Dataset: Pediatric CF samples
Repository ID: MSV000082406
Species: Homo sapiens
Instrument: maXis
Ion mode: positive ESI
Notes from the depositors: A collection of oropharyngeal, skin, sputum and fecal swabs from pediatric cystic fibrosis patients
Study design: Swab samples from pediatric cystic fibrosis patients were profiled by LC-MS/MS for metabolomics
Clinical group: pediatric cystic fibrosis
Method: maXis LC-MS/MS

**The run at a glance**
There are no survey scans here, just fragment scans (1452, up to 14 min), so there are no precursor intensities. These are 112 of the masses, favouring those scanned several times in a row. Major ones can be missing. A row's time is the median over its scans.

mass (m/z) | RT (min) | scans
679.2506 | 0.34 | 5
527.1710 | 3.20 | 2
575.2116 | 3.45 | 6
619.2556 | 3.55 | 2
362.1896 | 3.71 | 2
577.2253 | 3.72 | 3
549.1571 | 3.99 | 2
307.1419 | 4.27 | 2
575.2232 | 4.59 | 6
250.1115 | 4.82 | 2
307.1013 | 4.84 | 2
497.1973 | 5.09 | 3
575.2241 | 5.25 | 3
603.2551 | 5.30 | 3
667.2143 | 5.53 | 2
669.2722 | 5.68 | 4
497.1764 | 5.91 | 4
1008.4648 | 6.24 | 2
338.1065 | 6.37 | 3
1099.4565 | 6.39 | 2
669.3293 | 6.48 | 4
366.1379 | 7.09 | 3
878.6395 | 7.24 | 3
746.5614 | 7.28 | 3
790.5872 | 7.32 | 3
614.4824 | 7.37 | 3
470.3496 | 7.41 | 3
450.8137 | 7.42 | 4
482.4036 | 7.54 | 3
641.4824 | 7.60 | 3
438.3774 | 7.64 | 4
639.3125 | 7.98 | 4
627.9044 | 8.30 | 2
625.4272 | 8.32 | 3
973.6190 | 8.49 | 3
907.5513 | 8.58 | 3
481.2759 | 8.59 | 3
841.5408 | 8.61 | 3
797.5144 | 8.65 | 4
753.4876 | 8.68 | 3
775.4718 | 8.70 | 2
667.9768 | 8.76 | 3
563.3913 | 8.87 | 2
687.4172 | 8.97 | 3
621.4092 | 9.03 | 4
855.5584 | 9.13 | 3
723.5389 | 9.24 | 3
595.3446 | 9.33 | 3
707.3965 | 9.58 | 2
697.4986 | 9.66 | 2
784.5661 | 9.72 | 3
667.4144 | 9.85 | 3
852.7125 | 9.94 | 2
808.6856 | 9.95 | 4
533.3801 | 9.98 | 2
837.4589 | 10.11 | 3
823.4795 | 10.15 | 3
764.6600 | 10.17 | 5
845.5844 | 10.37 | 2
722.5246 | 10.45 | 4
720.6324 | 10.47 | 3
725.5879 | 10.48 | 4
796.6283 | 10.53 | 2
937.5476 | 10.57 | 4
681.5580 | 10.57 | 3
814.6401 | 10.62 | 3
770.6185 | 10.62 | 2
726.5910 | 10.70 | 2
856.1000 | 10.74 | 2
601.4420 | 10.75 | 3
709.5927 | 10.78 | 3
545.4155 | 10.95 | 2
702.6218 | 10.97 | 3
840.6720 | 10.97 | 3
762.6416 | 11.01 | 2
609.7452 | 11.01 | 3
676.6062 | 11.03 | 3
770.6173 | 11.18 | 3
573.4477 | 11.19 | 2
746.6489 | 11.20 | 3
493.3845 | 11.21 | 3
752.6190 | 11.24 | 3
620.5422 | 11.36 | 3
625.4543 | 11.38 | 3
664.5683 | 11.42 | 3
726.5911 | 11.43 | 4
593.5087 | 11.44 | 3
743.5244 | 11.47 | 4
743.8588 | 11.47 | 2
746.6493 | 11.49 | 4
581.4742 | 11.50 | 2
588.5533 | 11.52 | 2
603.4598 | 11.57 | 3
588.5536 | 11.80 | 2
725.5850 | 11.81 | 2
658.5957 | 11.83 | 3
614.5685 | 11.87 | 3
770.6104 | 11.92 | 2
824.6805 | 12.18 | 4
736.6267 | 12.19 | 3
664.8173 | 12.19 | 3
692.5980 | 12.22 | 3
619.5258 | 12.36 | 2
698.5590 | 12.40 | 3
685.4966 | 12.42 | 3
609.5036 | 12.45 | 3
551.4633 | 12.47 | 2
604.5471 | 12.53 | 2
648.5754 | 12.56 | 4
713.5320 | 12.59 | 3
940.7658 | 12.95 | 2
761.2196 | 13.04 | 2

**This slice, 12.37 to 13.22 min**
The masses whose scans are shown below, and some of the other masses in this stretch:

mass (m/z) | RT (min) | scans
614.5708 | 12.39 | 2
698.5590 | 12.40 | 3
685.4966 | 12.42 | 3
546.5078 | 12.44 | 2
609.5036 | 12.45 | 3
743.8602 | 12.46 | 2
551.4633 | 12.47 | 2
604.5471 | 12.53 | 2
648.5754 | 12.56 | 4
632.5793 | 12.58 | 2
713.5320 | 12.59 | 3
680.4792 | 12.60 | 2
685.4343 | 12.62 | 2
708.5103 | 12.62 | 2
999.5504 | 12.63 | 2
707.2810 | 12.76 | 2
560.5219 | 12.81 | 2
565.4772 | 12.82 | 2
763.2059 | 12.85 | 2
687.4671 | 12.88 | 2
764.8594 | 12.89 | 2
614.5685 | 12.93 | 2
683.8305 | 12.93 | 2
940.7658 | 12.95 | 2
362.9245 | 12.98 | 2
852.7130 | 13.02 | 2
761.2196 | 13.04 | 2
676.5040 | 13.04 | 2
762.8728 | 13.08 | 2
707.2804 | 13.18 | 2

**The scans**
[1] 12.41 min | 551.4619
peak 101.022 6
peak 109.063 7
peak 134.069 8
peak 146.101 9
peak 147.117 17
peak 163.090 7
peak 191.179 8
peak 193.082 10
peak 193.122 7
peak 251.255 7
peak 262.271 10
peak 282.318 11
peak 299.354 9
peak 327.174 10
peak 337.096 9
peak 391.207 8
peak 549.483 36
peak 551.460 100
Tentative composition C32H64NaO5+. This ion alone may not settle the call.

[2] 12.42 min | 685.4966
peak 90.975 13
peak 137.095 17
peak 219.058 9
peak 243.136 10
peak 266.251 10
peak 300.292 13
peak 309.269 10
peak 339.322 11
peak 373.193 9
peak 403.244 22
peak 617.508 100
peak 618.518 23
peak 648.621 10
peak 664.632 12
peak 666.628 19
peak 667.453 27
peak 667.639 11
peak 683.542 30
No confident match or formula.

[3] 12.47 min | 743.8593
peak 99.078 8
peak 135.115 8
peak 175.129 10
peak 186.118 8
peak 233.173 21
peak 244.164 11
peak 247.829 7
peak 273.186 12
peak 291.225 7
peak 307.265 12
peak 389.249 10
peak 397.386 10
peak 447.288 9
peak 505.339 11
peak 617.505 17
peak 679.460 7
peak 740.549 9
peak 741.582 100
No annotation.

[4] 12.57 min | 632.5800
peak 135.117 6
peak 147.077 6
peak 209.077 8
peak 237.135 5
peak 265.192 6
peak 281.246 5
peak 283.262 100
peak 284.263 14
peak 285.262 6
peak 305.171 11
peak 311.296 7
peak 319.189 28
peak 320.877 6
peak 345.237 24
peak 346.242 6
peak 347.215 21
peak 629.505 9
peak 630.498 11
Ion formula C37H78NO6+; adduct and structure open. A better scan would help confirm this.

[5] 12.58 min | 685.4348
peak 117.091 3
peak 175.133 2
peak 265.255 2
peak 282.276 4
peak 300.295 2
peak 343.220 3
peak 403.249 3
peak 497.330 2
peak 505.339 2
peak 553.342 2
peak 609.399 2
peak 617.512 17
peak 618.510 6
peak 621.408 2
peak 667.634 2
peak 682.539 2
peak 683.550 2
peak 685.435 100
Tentative composition C42H63NaO4P+. This ion alone may not settle the call.

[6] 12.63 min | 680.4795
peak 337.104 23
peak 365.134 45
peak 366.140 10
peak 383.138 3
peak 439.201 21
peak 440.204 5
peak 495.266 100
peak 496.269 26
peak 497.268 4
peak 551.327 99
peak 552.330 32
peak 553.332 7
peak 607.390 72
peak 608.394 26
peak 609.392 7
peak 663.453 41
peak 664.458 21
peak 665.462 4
Likely Tris(2,4-di-tert-butylphenyl)phosphate, CC(C)(C)c1ccc(OP(=O)(Oc2ccc(C(C)(C)C)cc2C(C)(C)C)Oc2ccc(C(C)(C)C)cc2C(C)(C)C)c(C(C)(C)C)c1 (C42H63O4P, [M+NH4]+). A better scan would help confirm this.
Ranked candidates for C42H63O4P [M+NH4]+:
- Tris(2,4-di-tert-butylphenyl)phosphate, CC(C)(C)c1ccc(OP(=O)(Oc2ccc(C(C)(C)C)cc2C(C)(C)C)Oc2ccc(C(C)(C)C)cc2C(C)(C)C)c(C(C)(C)C)c1: 0.71
- other: 0.29
Peak formulas, by exact mass:
- 439.201 C26H32O4P+
- 495.266 C30H40O4P+ (loss of C12H27N)
- 551.327 C34H48O4P+ (loss of C8H19N)
- 607.390 C38H56O4P+ (loss of C4H11N)
- 663.453 C42H64O4P+ (loss of NH3)
- 664.458 C42H65O4P+•

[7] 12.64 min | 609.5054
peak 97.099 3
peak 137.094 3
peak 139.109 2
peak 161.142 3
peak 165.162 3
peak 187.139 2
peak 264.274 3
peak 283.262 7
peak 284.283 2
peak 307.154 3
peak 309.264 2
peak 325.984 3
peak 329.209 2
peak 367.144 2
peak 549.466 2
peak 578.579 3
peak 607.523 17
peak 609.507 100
Tentative composition C37H69O6+. A better scan would help confirm this.

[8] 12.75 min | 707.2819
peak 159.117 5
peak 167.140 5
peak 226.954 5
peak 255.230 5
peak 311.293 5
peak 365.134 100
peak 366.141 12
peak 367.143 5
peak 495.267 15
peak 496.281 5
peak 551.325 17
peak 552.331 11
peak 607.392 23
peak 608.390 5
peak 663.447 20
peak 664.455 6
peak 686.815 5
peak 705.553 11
Tentative composition C40H44NaO10+. A better scan would help confirm this.
Peak formulas, by exact mass:
- 159.117 C12H15+
- 167.140 C9H20NaO+
- 365.134 C20H22NaO5+
- 495.267 C37H35O+

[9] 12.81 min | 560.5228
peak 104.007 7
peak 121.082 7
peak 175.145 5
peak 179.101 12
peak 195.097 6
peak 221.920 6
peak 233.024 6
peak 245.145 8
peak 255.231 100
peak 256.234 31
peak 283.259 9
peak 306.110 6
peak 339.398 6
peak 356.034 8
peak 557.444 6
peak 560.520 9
Likely formula C33H66O5 ([M+NH4]+, ion C33H70NO5+). A better scan would help confirm this.
Peak formulas, by exact mass:
- 255.231 C16H31O2+
- 339.398 C24H51+
- 560.520 C33H70NO5+ precursor

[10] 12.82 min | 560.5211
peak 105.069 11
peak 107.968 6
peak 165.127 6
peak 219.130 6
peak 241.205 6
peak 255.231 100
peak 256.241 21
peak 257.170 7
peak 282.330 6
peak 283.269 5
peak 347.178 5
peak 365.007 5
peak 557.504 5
Tentative composition C33H70NO5+. A better scan would help confirm this.
Peak formulas, by exact mass:
- 105.069 C8H9+
- 165.127 C11H17O+
- 255.231 C16H31O2+

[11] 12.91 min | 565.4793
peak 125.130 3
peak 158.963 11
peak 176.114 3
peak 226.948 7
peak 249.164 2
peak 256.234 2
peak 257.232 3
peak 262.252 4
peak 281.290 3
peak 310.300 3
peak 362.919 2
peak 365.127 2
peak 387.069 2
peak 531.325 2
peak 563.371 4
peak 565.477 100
Appears at about the same time as scan 9, and together they fit one molecule, C33H66O5, as [M+NH4]+ there and [M+Na]+ here. The ion is then C33H66NaO5+.

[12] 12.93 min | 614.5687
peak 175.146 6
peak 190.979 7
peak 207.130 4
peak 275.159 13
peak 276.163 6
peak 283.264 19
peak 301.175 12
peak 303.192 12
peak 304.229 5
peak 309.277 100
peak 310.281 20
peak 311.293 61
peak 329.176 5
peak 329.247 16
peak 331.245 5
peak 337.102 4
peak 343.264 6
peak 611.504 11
Tentative composition C37H76NO5+.
Peak formulas, by exact mass:
- 283.264 C18H35O2+
- 309.277 C20H37O2+
- 311.293 C20H39O2+

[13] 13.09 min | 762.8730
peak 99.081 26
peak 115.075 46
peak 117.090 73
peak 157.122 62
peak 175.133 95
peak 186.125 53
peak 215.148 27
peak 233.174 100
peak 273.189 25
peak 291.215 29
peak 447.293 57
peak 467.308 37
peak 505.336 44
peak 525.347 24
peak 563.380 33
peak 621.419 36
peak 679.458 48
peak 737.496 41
By mass alone: 157.122 C9H17O2+, 115.075 C6H11O2+, 99.081 C6H11O+.

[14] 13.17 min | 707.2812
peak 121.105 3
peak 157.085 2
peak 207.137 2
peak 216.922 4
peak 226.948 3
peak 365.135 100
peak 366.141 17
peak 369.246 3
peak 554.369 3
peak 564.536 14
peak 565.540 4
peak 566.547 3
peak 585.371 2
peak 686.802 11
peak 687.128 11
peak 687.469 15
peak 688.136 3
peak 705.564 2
Tentative composition C40H44NaO10+.
Peak formulas, by exact mass:
- 365.135 C20H22NaO5+

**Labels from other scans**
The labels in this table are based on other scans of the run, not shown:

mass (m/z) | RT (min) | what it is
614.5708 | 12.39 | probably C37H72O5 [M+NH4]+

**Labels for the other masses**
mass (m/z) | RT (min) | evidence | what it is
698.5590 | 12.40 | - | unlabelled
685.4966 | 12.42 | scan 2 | unlabelled
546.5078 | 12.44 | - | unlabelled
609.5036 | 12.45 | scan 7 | tentatively C37H69O6+
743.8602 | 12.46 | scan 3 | unlabelled
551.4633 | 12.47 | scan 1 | tentatively C32H64NaO5+
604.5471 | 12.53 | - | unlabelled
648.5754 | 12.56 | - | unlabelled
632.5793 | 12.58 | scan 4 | probably C37H78NO6+
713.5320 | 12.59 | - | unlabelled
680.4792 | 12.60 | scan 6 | likely Tris(2,4-di-tert-butylphenyl)phosphate, C42H63O4P [M+NH4]+, usually a lab contaminant
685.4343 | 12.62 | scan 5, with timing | probably [M+Na]+ of the molecule that gives 680.4792 (likely Tris(2,4-di-tert-butylphenyl)phosphate), usually a lab contaminant
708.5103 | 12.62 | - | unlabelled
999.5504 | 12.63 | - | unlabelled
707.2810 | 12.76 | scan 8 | tentatively C40H44NaO10+
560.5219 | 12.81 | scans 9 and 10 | probably C33H66O5 [M+NH4]+
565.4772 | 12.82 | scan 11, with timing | probably [M+Na]+ of the molecule that gives 560.5219 (C33H66O5)
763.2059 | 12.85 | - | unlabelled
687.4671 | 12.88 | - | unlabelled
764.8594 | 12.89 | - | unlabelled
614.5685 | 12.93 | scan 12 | tentatively C37H76NO5+
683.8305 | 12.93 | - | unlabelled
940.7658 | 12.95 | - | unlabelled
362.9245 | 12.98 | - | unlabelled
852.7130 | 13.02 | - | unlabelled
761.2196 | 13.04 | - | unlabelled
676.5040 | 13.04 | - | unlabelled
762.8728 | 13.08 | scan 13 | unlabelled
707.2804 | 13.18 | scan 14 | tentatively C40H44NaO10+

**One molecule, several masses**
- At 12.60 min, 2 masses probably come from one molecule, likely Tris(2,4-di-tert-butylphenyl)phosphate (C42H63O4P), usually a lab contaminant: 680.4792 [M+NH4]+ and 685.4343 [M+Na]+.
- At 12.81 min, 2 masses probably come from one molecule, C33H66O5: 560.5219 [M+NH4]+ and 565.4772 [M+Na]+.